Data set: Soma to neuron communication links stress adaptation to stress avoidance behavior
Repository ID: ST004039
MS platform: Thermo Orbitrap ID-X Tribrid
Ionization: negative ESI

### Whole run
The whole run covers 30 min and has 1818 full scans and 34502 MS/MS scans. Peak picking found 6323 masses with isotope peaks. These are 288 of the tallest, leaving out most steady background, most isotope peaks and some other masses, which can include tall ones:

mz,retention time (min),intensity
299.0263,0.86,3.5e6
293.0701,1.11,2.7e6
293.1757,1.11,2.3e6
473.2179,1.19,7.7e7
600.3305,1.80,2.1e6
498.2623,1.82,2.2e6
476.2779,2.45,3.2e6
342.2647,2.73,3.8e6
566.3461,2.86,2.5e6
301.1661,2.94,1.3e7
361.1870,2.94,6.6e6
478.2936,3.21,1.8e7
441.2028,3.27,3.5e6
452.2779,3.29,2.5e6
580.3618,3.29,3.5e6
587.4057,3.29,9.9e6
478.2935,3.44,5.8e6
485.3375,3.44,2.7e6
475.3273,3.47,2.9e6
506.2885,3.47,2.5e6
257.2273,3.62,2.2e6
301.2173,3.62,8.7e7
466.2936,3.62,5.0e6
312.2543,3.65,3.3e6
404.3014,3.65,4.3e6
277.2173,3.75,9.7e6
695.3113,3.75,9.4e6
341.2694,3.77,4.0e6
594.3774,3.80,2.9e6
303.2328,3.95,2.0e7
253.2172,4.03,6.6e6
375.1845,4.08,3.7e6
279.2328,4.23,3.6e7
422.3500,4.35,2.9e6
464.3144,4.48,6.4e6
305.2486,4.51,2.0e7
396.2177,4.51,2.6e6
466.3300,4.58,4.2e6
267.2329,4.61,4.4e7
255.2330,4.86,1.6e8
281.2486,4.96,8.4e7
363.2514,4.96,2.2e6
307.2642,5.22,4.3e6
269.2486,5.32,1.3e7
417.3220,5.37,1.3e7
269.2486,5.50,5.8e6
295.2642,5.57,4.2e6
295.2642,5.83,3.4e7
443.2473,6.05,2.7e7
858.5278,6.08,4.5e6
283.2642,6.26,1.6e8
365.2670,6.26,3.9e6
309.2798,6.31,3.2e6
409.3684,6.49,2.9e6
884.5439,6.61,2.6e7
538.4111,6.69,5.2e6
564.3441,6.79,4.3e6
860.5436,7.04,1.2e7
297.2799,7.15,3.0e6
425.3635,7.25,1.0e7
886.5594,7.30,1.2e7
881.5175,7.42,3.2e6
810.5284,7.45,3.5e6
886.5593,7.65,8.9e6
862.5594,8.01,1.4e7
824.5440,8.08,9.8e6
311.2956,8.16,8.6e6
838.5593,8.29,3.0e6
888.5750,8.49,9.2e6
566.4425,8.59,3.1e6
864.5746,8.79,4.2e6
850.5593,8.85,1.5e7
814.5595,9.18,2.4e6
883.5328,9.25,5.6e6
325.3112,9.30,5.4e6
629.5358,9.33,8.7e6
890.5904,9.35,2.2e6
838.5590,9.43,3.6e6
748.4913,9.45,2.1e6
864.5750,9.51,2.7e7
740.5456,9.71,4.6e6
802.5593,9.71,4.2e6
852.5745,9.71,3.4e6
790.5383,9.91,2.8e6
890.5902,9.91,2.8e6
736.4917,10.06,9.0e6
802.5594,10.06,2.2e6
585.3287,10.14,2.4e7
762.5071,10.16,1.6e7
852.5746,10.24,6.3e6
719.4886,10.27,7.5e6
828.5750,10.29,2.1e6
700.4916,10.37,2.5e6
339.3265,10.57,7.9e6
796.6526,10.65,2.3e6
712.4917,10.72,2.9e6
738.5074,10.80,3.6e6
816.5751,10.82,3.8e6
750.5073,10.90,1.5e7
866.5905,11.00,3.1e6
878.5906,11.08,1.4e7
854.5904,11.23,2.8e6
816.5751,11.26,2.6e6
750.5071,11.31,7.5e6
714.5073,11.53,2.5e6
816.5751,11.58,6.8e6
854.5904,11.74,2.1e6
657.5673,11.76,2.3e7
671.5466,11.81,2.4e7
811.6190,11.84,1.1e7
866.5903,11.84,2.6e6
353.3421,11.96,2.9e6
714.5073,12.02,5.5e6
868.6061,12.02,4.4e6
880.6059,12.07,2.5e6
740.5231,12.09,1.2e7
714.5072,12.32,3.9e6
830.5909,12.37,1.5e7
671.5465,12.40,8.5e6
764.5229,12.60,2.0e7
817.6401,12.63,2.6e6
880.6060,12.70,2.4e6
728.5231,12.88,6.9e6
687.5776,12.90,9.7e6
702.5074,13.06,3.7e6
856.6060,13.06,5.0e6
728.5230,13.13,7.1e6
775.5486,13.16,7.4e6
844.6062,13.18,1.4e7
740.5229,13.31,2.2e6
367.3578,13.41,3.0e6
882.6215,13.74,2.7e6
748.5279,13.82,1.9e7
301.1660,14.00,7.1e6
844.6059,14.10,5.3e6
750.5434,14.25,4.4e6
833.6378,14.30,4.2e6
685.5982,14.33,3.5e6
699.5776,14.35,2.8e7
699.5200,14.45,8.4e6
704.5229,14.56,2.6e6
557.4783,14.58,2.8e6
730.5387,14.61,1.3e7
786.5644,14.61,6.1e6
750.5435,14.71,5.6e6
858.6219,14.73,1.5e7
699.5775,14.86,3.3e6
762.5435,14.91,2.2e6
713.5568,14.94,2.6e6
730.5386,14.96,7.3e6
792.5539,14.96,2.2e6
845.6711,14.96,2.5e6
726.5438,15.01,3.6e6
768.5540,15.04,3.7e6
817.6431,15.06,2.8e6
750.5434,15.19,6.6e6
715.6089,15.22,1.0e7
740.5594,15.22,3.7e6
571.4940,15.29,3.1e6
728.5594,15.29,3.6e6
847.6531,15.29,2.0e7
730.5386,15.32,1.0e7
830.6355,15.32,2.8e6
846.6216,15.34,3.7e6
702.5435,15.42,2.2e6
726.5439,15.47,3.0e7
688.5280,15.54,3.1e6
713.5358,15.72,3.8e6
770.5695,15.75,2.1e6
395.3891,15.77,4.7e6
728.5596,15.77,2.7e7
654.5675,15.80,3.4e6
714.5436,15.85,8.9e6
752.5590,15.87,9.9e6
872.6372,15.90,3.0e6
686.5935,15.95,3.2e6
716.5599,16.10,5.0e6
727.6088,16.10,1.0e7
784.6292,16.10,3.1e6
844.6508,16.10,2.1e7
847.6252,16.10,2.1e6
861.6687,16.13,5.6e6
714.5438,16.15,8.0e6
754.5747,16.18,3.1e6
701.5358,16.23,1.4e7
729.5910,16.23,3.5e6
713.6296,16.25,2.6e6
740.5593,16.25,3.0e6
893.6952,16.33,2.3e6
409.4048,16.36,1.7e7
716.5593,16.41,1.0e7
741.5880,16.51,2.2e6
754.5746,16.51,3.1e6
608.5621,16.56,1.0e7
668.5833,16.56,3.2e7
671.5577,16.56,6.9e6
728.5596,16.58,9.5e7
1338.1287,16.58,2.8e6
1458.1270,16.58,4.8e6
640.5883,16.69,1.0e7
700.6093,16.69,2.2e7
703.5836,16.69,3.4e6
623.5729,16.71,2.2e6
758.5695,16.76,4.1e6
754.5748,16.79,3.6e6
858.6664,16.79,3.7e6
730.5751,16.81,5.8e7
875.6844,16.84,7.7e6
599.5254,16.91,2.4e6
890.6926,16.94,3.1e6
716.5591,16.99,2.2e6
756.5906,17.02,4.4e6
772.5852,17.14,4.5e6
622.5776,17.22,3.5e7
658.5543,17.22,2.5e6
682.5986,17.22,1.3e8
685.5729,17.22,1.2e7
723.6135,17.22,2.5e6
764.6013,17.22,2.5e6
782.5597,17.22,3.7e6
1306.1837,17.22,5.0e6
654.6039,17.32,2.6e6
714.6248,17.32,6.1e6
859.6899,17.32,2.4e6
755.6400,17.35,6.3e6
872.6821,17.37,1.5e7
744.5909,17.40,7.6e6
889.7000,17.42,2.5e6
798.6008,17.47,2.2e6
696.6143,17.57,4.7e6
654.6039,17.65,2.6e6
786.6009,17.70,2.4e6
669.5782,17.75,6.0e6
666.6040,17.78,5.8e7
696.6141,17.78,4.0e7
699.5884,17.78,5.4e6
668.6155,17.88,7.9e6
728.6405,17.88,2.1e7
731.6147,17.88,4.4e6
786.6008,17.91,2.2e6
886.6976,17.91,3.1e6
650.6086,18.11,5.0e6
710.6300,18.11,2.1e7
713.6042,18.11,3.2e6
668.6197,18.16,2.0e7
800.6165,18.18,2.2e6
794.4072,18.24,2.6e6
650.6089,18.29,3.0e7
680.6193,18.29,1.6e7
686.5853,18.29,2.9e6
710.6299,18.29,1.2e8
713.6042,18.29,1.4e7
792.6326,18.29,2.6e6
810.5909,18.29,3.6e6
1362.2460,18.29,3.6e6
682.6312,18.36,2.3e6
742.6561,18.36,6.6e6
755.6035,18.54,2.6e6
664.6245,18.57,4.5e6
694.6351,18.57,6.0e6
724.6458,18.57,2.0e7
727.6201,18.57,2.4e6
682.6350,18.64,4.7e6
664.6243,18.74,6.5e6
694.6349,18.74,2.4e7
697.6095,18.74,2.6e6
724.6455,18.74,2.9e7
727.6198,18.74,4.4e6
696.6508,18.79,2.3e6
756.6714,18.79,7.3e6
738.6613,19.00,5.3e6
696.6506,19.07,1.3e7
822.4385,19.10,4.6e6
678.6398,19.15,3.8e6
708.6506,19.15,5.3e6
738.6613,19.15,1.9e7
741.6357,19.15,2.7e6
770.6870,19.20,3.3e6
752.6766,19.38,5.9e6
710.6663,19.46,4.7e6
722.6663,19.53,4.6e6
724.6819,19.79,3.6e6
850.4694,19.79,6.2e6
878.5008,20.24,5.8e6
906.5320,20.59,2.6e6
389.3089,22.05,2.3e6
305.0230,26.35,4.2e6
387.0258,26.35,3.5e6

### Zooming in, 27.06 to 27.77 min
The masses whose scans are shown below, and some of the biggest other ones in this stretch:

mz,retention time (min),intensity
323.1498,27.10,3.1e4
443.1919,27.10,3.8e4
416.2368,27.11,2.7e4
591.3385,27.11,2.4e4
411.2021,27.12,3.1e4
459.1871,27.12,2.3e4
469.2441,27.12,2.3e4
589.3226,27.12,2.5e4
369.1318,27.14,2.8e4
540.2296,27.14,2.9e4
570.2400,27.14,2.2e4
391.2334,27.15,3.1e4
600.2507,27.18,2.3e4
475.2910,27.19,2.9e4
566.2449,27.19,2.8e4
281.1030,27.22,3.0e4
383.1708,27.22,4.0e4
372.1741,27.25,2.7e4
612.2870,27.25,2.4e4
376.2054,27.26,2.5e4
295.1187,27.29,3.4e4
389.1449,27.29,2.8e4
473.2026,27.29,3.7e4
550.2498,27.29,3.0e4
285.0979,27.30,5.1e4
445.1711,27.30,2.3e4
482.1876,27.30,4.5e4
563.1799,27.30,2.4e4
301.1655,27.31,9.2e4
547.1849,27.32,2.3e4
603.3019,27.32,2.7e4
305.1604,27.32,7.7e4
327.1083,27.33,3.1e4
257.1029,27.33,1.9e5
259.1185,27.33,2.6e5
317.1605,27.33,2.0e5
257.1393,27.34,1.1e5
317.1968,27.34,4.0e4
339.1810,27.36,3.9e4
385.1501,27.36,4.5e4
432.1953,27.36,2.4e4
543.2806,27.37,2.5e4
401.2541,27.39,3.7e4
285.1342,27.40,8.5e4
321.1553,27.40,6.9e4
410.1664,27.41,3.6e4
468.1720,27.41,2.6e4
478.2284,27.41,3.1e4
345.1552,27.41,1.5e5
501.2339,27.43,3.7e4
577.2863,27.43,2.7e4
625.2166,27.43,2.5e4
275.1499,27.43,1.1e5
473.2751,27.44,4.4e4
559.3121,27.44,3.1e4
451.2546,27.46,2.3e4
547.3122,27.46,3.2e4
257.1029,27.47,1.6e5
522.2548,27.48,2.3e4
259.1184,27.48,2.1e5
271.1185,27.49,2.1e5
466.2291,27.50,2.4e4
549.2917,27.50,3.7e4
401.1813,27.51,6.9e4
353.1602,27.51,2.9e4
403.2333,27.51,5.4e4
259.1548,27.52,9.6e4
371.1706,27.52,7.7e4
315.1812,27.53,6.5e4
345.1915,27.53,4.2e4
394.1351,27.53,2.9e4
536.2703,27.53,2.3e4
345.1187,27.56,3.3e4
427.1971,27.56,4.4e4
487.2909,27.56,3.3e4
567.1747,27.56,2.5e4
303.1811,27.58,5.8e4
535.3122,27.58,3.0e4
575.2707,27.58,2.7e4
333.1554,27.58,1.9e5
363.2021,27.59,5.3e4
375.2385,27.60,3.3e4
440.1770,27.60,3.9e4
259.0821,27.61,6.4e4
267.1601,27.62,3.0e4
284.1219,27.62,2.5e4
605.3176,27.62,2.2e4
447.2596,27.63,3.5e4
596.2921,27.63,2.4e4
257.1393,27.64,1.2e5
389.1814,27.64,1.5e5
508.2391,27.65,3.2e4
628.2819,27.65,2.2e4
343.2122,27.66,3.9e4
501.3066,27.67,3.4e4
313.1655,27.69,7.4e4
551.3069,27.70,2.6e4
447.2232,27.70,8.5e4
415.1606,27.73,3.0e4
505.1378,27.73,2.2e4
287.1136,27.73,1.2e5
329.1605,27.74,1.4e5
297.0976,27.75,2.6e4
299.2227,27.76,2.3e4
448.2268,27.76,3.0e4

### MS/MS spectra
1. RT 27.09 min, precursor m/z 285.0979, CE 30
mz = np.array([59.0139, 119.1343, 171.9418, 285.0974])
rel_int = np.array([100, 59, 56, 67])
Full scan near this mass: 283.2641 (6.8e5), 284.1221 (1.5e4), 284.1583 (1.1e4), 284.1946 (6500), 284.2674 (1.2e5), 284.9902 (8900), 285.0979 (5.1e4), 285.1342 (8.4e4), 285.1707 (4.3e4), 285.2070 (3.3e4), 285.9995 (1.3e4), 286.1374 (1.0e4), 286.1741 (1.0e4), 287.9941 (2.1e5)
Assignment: Ion formula probably C13H17O7-. This scan alone may not settle the call. The spectrum may be mixed.

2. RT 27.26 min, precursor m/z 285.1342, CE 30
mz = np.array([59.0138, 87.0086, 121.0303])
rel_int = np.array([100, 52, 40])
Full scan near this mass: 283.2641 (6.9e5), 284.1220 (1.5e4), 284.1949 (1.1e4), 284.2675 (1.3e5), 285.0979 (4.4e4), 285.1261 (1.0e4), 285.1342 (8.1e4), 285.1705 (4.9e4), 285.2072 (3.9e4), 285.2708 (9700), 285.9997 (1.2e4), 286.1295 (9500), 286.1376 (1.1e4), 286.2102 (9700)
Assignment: The ion is C14H21O6-. Confidence 0.99.
Fragment ions: 59.0138: C2H3O2-; 87.0086: C3H3O3-; 121.0303: C7H5O2-

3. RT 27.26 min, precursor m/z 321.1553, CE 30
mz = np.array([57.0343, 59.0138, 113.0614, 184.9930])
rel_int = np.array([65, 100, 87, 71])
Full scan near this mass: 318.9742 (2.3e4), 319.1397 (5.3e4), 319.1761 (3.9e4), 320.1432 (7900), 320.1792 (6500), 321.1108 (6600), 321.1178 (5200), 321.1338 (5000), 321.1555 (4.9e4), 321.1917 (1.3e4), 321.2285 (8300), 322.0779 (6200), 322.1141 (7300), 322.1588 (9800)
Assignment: The ion is C14H25O8-. Confidence 0.91.
Fragment ions: 57.0343: C3H5O-; 59.0138: C2H3O2-; 113.0614: C6H9O2-

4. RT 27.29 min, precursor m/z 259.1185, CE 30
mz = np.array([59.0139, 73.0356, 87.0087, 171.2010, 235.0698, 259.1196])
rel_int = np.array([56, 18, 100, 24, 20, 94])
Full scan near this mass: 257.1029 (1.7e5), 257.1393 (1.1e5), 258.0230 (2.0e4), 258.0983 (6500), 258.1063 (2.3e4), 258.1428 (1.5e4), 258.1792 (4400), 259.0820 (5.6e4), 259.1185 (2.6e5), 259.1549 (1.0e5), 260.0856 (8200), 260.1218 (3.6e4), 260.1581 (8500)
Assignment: The ion is C12H19O6-. Confidence 0.96.
Ranked candidates for C12H20O6 [M-H]-: 8-[(2S,4S)-2,4-dihydroxy-3-oxooxolan-2-yl]octanoic acid, O=C(O)CCCCCCCC1(O)OCC(O)C1=O (18%); none of these (82%)
Fragment ions: 59.0139: C2H3O2-; 87.0087: C3H3O3-; 259.1196: C12H19O6- (precursor)

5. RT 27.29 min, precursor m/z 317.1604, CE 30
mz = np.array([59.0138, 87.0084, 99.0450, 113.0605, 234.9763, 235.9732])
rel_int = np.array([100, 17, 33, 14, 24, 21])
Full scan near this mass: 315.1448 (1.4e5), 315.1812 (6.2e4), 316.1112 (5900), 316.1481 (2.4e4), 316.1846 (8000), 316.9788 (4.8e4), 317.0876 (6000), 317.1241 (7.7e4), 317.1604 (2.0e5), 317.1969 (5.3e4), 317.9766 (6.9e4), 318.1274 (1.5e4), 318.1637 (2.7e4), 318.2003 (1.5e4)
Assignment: Ion formula probably C15H25O7-. Confidence 0.84.
Fragment ions: 59.0138: C2H3O2-; 87.0084: C3H3O3-; 99.0450: C5H7O2-; 113.0605: C6H9O2-

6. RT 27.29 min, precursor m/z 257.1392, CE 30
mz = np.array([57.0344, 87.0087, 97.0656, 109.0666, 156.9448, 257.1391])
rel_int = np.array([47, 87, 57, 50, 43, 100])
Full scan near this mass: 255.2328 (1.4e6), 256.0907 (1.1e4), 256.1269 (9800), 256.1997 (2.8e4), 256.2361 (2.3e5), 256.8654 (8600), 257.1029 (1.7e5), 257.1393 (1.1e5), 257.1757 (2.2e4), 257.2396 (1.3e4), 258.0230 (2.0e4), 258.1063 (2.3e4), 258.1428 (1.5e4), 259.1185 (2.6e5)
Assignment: The ion is C13H21O5-. Confidence 0.94.
Ranked candidates for C13H22O5 [M-H]-: Ethyl 8-hydroxyhexylitaconate, C=C(C(=O)O)C(CCCC(O)CC)C(=O)OCC (18%); none of these (82%)
Fragment ions: 57.0344: C3H5O-; 87.0087: C3H3O3-; 97.0656: C6H9O-; 109.0666: C7H9O-; 257.1391: C13H21O5- (precursor)

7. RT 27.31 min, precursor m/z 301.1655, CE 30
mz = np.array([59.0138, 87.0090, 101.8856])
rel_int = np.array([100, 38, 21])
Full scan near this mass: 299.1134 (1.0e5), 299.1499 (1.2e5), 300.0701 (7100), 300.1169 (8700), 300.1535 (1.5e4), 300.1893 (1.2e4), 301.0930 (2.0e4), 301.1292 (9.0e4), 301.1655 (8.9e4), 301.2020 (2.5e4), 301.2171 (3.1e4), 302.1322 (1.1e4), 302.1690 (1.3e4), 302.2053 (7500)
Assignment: The ion is C15H25O6-. Confidence 0.96.
Fragment ions: 59.0138: C2H3O2-; 87.0090: C3H3O3-

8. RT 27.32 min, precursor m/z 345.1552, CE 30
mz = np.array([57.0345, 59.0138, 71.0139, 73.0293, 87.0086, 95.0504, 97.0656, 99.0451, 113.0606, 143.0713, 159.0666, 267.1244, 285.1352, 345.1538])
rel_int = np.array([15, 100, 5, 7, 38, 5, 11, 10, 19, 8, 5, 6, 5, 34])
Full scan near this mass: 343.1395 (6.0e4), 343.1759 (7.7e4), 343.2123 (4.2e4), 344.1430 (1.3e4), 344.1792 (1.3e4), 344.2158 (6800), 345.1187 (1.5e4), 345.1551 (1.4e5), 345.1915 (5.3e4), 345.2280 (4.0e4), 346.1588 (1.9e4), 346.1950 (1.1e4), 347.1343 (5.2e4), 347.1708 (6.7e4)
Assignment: The ion is C16H25O8-. Confidence 0.97.
Fragment ions: 57.0345: C3H5O-; 59.0138: C2H3O2-; 71.0139: C3H3O2-; 73.0293: C3H5O2-; 87.0086: C3H3O3-; 95.0504: C6H7O-; 97.0656: C6H9O-; 99.0451: C5H7O2-; 113.0606: C6H9O2-; 143.0713: C7H11O3-; 159.0666: C7H11O4-; 267.1244: C14H19O5- (C2H6O3 lost); 285.1352: C14H21O6- (C2H4O2 lost); 345.1538: C16H25O8- (precursor)

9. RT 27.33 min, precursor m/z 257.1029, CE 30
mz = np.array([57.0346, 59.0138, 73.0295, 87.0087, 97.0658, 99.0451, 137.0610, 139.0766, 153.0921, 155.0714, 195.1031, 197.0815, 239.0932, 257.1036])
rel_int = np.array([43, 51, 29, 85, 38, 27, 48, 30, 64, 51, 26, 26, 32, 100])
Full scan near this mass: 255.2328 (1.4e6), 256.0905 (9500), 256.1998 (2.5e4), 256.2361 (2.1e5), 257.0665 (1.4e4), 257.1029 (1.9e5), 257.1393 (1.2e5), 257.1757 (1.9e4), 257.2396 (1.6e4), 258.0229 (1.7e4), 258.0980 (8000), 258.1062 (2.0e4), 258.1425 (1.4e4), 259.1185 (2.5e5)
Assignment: The ion is C12H17O6-. Confidence 1.00.
Fragment ions: 57.0346: C3H5O-; 59.0138: C2H3O2-; 73.0295: C3H5O2-; 87.0087: C3H3O3-; 97.0658: C6H9O-; 99.0451: C5H7O2-; 137.0610: C8H9O2-; 139.0766: C8H11O2-; 153.0921: C9H13O2-; 155.0714: C8H11O3-; 195.1031: C11H15O3- (CH2O3 lost); 197.0815: C10H13O4- (C2H4O2 lost); 239.0932: C12H15O5- (H2O lost); 257.1036: C12H17O6- (precursor)

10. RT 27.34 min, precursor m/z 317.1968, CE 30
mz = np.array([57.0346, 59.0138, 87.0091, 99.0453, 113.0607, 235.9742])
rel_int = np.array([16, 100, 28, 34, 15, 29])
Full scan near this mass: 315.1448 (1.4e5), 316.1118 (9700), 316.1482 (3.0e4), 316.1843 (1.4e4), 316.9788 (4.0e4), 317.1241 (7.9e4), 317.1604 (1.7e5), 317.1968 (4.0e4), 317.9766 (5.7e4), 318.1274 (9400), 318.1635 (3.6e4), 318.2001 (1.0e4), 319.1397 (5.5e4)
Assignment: The ion is C16H29O6-. Confidence 0.98.
Fragment ions: 57.0346: C3H5O-; 59.0138: C2H3O2-; 87.0091: C3H3O3-; 99.0453: C5H7O2-; 113.0607: C6H9O2-

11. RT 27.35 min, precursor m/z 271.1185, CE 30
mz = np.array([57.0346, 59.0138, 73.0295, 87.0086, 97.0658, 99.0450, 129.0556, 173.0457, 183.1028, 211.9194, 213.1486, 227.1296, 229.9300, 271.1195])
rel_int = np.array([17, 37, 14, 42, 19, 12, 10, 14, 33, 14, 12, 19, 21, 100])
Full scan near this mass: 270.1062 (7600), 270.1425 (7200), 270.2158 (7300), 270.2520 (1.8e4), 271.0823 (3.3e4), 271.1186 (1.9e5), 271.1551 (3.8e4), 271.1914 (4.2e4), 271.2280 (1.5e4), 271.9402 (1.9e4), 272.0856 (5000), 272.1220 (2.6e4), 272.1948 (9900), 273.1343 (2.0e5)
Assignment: The ion is C13H19O6-. Confidence 0.98.
Fragment ions: 57.0346: C3H5O-; 59.0138: C2H3O2-; 73.0295: C3H5O2-; 87.0086: C3H3O3-; 97.0658: C6H9O-; 99.0450: C5H7O2-; 129.0556: C6H9O3-; 173.0457: C7H9O5- (C6H10O lost); 183.1028: C10H15O3- (C3H4O3 lost); 227.1296: C12H19O4- (CO2 lost); 271.1195: C13H19O6- (precursor)

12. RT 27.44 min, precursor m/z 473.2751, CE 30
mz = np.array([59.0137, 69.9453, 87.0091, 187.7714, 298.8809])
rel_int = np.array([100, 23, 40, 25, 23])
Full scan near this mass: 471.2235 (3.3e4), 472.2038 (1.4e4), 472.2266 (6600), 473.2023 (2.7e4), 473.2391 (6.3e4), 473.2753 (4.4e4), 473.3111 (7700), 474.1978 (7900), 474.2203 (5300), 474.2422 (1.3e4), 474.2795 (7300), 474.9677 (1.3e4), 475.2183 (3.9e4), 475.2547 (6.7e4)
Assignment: Candidate ion formulas, none certain: C24H41O9- 0.65. Assuming C24H41O9-: fragments: 87.0091 C3H3O3-, 59.0137 C2H3O2-. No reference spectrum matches. The spectrum may be mixed.

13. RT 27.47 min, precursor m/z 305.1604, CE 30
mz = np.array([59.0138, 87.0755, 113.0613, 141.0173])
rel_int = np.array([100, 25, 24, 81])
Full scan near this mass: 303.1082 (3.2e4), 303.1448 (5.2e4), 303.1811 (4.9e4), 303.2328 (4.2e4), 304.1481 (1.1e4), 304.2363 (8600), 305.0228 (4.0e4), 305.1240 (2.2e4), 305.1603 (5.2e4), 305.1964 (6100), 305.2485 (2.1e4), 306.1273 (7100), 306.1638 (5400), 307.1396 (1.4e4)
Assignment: The ion is C14H25O7-. This ion alone may not settle the call. Confidence 0.94.
Fragment ions: 59.0138: C2H3O2-; 113.0613: C6H9O2-

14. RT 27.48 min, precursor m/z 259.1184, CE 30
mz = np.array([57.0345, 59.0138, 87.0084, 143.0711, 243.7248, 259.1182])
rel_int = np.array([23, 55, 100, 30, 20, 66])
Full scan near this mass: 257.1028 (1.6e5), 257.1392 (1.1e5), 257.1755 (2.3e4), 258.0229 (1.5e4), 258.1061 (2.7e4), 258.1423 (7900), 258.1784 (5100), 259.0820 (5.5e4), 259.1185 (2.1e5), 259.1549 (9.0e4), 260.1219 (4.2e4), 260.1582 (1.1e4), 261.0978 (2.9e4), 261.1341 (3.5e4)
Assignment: The ion is C12H19O6-. Confidence 0.99.
Fragment ions: 57.0345: C3H5O-; 59.0138: C2H3O2-; 87.0084: C3H3O3-; 143.0711: C7H11O3-; 259.1182: C12H19O6- (precursor)

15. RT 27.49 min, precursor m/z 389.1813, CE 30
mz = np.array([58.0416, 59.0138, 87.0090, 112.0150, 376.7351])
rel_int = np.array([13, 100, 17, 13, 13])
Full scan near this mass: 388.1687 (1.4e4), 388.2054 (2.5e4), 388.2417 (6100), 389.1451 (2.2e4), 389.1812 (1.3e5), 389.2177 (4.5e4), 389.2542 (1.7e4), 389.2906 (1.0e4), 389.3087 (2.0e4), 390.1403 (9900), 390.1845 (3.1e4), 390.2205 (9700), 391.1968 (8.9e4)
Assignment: The ion is C18H29O9-. Confidence 0.93.
Fragment ions: 59.0138: C2H3O2-; 87.0090: C3H3O3-

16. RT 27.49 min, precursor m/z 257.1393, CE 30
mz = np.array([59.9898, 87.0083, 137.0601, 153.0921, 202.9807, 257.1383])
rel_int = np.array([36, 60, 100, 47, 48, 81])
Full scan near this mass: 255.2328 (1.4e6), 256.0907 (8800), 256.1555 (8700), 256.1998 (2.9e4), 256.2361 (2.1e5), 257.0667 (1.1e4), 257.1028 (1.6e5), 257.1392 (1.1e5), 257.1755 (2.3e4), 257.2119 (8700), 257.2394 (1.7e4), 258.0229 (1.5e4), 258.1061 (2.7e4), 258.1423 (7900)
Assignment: The ion is C13H21O5-. Confidence 0.92.
Fragment ions: 87.0083: C3H3O3-; 137.0601: C8H9O2-; 153.0921: C9H13O2-; 257.1383: C13H21O5- (precursor)

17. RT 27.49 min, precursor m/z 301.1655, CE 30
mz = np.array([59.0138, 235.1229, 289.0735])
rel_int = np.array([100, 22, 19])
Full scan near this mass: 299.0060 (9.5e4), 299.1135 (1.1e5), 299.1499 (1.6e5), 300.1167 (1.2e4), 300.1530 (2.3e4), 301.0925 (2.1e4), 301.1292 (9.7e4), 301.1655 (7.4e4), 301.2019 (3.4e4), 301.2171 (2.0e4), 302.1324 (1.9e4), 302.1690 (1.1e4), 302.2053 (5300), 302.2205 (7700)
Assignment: The ion is C15H25O6-. Confidence 0.90.
Fragment ions: 59.0138: C2H3O2-

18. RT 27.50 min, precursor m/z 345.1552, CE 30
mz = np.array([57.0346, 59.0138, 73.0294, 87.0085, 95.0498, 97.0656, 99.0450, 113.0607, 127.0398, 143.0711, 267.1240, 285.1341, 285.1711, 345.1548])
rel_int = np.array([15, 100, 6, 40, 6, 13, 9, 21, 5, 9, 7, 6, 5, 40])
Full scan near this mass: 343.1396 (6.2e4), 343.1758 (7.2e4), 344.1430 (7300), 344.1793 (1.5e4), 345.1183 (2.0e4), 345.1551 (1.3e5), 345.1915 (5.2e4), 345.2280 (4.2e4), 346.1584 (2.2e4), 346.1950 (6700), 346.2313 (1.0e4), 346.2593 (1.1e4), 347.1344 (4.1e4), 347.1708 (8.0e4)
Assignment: The ion is C16H25O8-. Confidence 0.97.
Fragment ions: 57.0346: C3H5O-; 59.0138: C2H3O2-; 73.0294: C3H5O2-; 87.0085: C3H3O3-; 95.0498: C6H7O-; 97.0656: C6H9O-; 99.0450: C5H7O2-; 113.0607: C6H9O2-; 127.0398: C6H7O3-; 143.0711: C7H11O3-; 267.1240: C14H19O5- (C2H6O3 lost); 285.1341: C14H21O6- (C2H4O2 lost); 345.1548: C16H25O8- (precursor)

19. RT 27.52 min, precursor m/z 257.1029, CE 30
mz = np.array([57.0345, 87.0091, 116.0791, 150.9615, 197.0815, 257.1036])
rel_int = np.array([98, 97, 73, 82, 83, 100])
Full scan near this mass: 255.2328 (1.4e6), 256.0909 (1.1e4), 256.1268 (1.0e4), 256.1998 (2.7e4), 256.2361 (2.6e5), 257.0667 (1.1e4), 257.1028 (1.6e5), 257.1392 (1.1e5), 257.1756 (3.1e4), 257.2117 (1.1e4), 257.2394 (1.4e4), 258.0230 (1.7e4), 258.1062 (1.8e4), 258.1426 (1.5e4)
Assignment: The ion is C12H17O6-. Confidence 0.97.
Fragment ions: 57.0345: C3H5O-; 87.0091: C3H3O3-; 197.0815: C10H13O4- (C2H4O2 lost); 257.1036: C12H17O6- (precursor)

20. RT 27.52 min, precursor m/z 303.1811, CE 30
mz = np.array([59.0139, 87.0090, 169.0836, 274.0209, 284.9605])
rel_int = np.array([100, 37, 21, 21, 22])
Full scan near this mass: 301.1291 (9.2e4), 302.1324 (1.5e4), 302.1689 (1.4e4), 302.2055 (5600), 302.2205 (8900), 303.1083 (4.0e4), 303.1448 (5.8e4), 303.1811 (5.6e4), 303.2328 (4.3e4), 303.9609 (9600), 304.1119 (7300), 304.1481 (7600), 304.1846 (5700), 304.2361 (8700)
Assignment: The ion is C15H27O6-. Confidence 0.92.
Fragment ions: 59.0139: C2H3O2-; 87.0090: C3H3O3-

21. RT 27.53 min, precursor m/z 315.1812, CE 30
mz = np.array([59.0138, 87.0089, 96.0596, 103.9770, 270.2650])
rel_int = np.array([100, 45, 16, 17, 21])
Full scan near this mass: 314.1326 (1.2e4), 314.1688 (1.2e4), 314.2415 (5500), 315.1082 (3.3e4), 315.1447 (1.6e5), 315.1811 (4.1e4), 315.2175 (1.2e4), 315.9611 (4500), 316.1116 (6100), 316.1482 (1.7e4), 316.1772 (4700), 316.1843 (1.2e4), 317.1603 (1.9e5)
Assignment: The ion is C16H27O6-. Confidence 0.97.
Fragment ions: 59.0138: C2H3O2-; 87.0089: C3H3O3-

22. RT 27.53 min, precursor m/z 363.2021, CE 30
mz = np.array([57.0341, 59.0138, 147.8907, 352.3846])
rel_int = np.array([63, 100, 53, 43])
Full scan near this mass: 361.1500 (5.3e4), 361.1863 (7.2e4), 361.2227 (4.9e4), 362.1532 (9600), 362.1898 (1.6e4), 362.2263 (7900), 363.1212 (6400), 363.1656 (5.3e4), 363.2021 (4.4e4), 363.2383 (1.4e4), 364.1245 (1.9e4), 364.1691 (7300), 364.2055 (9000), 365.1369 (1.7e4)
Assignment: The ion is C17H31O8-. Confidence 0.90.
Fragment ions: 57.0341: C3H5O-; 59.0138: C2H3O2-

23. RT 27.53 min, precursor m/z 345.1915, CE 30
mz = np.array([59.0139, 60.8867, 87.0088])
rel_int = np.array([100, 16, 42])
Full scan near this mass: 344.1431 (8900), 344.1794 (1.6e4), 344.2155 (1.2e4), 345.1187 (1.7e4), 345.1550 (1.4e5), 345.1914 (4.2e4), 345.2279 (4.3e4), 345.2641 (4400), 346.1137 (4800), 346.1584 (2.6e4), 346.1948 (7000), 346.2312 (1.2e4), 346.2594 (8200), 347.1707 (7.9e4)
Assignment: The ion is C17H29O7-. Confidence 0.95.
Fragment ions: 59.0139: C2H3O2-; 87.0088: C3H3O3-

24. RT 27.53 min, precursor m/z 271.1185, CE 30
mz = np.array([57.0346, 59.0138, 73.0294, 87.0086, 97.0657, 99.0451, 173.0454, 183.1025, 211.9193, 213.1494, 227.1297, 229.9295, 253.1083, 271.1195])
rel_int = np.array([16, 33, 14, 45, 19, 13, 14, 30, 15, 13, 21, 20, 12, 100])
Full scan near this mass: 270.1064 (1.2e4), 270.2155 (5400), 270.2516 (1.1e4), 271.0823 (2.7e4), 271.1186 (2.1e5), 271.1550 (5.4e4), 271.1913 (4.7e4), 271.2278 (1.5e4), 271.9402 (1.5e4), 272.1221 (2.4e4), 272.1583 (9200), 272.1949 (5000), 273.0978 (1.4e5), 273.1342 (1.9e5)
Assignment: The ion is C13H19O6-. Confidence 0.97.
Fragment ions: 57.0346: C3H5O-; 59.0138: C2H3O2-; 73.0294: C3H5O2-; 87.0086: C3H3O3-; 97.0657: C6H9O-; 99.0451: C5H7O2-; 173.0454: C7H9O5- (C6H10O lost); 183.1025: C10H15O3- (C3H4O3 lost); 227.1297: C12H19O4- (CO2 lost); 253.1083: C13H17O5- (H2O lost); 271.1195: C13H19O6- (precursor)

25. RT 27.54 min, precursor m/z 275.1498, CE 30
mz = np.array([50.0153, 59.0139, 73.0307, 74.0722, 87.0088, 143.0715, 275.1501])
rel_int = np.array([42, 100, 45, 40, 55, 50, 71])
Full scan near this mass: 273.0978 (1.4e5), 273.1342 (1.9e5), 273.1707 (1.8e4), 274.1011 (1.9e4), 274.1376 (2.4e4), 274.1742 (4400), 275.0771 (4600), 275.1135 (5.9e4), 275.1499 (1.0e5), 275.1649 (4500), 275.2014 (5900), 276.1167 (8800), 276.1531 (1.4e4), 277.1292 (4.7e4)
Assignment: The ion is C13H23O6-. Confidence 0.99.
Fragment ions: 50.0153: C4H2-•; 59.0139: C2H3O2-; 87.0088: C3H3O3-; 143.0715: C7H11O3-; 275.1501: C13H23O6- (precursor)

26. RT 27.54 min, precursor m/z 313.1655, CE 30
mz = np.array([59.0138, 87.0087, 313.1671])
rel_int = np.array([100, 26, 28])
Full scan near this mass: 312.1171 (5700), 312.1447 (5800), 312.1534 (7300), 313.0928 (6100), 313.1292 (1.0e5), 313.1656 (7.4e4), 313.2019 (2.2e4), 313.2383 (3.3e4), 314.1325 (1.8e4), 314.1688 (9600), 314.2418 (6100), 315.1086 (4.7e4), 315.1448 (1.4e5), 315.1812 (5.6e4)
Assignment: The ion is C16H25O6-. Confidence 0.97.
Fragment ions: 59.0138: C2H3O2-; 87.0087: C3H3O3-; 313.1671: C16H25O6- (precursor)

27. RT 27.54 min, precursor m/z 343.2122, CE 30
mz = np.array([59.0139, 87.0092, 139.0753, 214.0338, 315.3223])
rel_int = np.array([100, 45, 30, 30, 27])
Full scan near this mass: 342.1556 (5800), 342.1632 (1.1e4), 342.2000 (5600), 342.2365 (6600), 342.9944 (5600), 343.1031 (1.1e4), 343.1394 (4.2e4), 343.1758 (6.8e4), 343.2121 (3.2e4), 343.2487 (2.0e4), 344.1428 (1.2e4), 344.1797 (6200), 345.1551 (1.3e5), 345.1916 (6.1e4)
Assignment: The ion is C18H31O6-. Confidence 0.95.
Fragment ions: 59.0139: C2H3O2-; 87.0092: C3H3O3-

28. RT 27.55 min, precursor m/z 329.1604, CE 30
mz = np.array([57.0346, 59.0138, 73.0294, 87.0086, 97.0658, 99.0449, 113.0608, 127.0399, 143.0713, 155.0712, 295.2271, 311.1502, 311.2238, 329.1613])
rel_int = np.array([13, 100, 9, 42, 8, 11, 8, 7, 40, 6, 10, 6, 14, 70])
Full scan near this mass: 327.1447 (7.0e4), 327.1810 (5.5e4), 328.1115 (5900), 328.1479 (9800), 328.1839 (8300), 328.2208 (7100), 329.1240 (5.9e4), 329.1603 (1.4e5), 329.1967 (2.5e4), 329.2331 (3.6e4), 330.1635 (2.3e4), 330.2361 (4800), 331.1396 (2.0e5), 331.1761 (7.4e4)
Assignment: The ion is C16H25O7-. Confidence 0.98.
Fragment ions: 57.0346: C3H5O-; 59.0138: C2H3O2-; 73.0294: C3H5O2-; 87.0086: C3H3O3-; 97.0658: C6H9O-; 99.0449: C5H7O2-; 113.0608: C6H9O2-; 127.0399: C6H7O3-; 143.0713: C7H11O3-; 155.0712: C8H11O3-; 311.1502: C16H23O6- (H2O lost); 329.1613: C16H25O7- (precursor)

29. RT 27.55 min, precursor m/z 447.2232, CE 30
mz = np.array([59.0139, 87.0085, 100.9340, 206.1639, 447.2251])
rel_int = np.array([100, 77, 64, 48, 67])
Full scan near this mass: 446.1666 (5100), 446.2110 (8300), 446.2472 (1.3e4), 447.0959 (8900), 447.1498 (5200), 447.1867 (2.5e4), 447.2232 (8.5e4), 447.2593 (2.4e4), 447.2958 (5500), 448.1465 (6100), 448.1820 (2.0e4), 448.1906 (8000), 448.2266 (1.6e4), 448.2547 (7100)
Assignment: The ion is C21H35O10-. Confidence 0.91.
Fragment ions: 59.0139: C2H3O2-; 87.0085: C3H3O3-; 447.2251: C21H35O10- (precursor)

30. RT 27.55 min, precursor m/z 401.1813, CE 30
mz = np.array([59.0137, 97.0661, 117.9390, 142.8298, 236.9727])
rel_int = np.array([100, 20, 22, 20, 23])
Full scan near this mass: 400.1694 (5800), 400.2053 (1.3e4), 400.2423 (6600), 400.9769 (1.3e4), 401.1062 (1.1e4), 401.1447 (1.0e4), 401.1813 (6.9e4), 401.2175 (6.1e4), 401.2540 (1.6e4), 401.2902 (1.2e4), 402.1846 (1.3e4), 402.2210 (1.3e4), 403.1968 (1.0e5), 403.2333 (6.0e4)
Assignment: The ion is C19H29O9-. Confidence 0.92.
Fragment ions: 59.0137: C2H3O2-; 97.0661: C6H9O-

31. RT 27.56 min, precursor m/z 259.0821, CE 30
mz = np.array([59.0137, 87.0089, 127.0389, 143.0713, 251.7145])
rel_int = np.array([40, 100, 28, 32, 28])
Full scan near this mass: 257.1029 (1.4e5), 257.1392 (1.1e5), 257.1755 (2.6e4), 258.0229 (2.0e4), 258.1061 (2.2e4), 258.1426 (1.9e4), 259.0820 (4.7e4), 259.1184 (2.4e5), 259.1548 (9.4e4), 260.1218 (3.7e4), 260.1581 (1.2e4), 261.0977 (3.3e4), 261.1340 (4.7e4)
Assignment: The ion is C11H15O7-. Confidence 0.97.
Ranked candidates for C11H16O7 [M-H]-: CCCCC(=O)OCC(O)C1OC(=O)C(O)=C1O (8%); C=C(CCCCOC(=O)C(O)CC(=O)O)C(=O)O (7%); none of these (85%)
Fragment ions: 59.0137: C2H3O2-; 87.0089: C3H3O3-; 143.0713: C7H11O3-

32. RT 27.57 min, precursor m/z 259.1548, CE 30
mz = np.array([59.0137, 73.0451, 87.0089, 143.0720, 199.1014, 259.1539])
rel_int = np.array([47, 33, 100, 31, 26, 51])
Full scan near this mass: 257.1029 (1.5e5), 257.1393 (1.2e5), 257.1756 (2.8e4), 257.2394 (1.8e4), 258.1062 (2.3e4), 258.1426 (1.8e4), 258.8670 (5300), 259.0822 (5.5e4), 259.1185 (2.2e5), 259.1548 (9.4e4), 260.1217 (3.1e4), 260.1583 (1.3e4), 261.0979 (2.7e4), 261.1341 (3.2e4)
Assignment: The ion is C13H23O5-. Confidence 0.96.
Fragment ions: 59.0137: C2H3O2-; 87.0089: C3H3O3-; 143.0720: C7H11O3-; 259.1539: C13H23O5- (precursor)

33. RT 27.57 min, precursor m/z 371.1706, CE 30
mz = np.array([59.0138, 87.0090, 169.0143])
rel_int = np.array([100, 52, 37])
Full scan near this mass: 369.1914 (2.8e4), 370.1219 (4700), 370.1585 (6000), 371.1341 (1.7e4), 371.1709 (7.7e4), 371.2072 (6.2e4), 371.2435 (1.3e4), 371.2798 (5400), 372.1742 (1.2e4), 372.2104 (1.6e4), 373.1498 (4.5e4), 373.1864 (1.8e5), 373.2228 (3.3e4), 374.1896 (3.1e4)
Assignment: The ion is C18H27O8-. Confidence 0.98.
Fragment ions: 59.0138: C2H3O2-; 87.0090: C3H3O3-; 169.0143: C7H5O5-

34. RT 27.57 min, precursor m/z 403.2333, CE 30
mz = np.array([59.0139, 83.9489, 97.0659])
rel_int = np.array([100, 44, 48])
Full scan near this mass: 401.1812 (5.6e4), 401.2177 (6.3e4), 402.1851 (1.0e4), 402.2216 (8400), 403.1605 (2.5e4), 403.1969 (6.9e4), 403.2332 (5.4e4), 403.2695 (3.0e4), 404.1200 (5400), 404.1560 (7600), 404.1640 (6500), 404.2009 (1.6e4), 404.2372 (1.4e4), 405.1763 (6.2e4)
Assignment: The ion is C20H35O8-. Confidence 0.94.
Fragment ions: 59.0139: C2H3O2-; 97.0659: C6H9O-

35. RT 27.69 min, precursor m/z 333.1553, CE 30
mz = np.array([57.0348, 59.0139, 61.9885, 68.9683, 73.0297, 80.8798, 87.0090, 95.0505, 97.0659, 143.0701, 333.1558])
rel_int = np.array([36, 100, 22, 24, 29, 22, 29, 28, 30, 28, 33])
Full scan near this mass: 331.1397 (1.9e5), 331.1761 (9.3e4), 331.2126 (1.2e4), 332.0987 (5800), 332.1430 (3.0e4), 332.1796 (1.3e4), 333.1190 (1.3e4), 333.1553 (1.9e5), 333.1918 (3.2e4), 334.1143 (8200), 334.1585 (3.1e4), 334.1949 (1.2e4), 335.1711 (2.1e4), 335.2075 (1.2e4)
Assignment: The ion is C15H25O8-. This scan alone may not settle the call. Confidence 0.91.
Fragment ions: 57.0348: C3H5O-; 59.0139: C2H3O2-; 73.0297: C3H5O2-; 87.0090: C3H3O3-; 95.0505: C6H7O-; 97.0659: C6H9O-; 333.1558: C15H25O8- (precursor)

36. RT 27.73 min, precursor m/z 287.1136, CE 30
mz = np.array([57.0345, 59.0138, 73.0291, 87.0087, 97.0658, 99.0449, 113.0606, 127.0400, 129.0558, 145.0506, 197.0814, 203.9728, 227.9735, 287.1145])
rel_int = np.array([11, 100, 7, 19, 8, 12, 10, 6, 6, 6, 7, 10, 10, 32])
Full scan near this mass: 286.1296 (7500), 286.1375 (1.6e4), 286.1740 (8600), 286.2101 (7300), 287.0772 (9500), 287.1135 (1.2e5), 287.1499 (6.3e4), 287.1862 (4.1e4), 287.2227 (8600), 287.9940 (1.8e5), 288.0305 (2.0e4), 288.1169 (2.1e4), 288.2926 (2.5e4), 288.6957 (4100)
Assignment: Ion formula probably C13H19O7-. Confidence 0.88.
Fragment ions: 57.0345: C3H5O-; 59.0138: C2H3O2-; 73.0291: C3H5O2-; 87.0087: C3H3O3-; 97.0658: C6H9O-; 99.0449: C5H7O2-; 113.0606: C6H9O2-; 127.0400: C6H7O3-; 129.0558: C6H9O3-; 145.0506: C6H9O4-; 197.0814: C10H13O4- (C3H6O3 lost); 287.1145: C13H19O7- (precursor)

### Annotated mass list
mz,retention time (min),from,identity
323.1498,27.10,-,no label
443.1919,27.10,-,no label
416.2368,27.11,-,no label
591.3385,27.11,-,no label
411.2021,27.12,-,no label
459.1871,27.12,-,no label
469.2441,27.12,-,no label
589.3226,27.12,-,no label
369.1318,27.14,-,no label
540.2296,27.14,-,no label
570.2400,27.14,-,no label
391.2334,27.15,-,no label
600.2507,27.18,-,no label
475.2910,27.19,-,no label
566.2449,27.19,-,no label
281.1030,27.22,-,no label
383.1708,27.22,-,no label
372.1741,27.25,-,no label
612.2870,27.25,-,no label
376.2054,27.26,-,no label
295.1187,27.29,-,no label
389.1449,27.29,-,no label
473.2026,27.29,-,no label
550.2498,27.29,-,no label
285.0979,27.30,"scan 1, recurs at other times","tentatively C13H17O7- (the spectrum may be mixed) (perhaps background, or a peak's tail)"
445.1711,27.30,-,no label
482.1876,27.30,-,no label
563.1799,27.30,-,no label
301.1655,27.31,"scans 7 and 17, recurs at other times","C15H25O6- (perhaps background, or a peak's tail)"
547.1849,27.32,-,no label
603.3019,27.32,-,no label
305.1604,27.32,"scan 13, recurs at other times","probably C14H25O7- (perhaps background, or a peak's tail)"
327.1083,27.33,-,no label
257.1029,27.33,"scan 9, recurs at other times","C12H17O6- (perhaps background, or a peak's tail)"
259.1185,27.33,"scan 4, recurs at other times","C12H19O6- (perhaps background, or a peak's tail)"
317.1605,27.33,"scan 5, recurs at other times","tentatively C15H25O7- (perhaps background, or a peak's tail)"
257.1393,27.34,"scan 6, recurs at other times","C13H21O5- (perhaps background, or a peak's tail)"
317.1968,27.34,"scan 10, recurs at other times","C16H29O6- (perhaps background, or a peak's tail)"
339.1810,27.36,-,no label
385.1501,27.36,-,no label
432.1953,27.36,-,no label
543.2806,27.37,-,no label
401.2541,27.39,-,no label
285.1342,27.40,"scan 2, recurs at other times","C14H21O6- (perhaps background, or a peak's tail)"
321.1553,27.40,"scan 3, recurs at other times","C14H25O8- (perhaps background, or a peak's tail)"
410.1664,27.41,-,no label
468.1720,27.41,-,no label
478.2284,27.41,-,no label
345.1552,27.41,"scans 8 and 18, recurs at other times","C16H25O8- (perhaps background, or a peak's tail)"
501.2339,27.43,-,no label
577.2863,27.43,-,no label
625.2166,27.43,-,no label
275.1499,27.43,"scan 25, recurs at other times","C13H23O6- (perhaps background, or a peak's tail)"
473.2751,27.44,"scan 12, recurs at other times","no label (perhaps background, or a peak's tail)"
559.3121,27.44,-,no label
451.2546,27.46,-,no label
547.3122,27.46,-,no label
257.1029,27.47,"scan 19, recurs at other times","C12H17O6- (perhaps background, or a peak's tail)"
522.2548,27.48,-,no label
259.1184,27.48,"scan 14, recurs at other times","C12H19O6- (perhaps background, or a peak's tail)"
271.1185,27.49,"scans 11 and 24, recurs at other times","C13H19O6- (perhaps background, or a peak's tail)"
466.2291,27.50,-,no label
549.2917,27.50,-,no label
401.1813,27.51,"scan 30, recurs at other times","C19H29O9- (perhaps background, or a peak's tail)"
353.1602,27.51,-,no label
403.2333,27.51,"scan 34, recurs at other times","C20H35O8- (perhaps background, or a peak's tail)"
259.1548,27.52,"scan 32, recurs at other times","C13H23O5- (perhaps background, or a peak's tail)"
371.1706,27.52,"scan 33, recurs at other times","C18H27O8- (perhaps background, or a peak's tail)"
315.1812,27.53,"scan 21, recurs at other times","C16H27O6- (perhaps background, or a peak's tail)"
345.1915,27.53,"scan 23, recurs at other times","C17H29O7- (perhaps background, or a peak's tail)"
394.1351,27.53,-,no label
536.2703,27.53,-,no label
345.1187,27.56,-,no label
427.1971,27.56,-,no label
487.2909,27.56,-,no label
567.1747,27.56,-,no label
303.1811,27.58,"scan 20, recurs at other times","C15H27O6- (perhaps background, or a peak's tail)"
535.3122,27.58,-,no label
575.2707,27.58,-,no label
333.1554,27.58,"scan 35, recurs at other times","probably C15H25O8- (perhaps background, or a peak's tail)"
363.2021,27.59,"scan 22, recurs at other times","C17H31O8- (perhaps background, or a peak's tail)"
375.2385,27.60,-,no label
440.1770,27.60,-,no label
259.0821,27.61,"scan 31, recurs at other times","C11H15O7- (perhaps background, or a peak's tail)"
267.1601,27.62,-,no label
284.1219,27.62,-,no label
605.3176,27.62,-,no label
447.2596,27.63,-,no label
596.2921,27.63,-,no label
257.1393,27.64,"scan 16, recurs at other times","C13H21O5- (perhaps background, or a peak's tail)"
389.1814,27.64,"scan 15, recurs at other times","C18H29O9- (perhaps background, or a peak's tail)"
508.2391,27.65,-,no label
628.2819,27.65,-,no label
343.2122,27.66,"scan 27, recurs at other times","C18H31O6- (perhaps background, or a peak's tail)"
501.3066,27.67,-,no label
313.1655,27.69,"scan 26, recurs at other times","C16H25O6- (perhaps background, or a peak's tail)"
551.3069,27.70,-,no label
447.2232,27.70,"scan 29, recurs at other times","C21H35O10- (perhaps background, or a peak's tail)"
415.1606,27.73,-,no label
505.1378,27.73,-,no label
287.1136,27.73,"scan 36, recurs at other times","tentatively C13H19O7- (perhaps background, or a peak's tail)"
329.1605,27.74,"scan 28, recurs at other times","C16H25O7- (perhaps background, or a peak's tail)"
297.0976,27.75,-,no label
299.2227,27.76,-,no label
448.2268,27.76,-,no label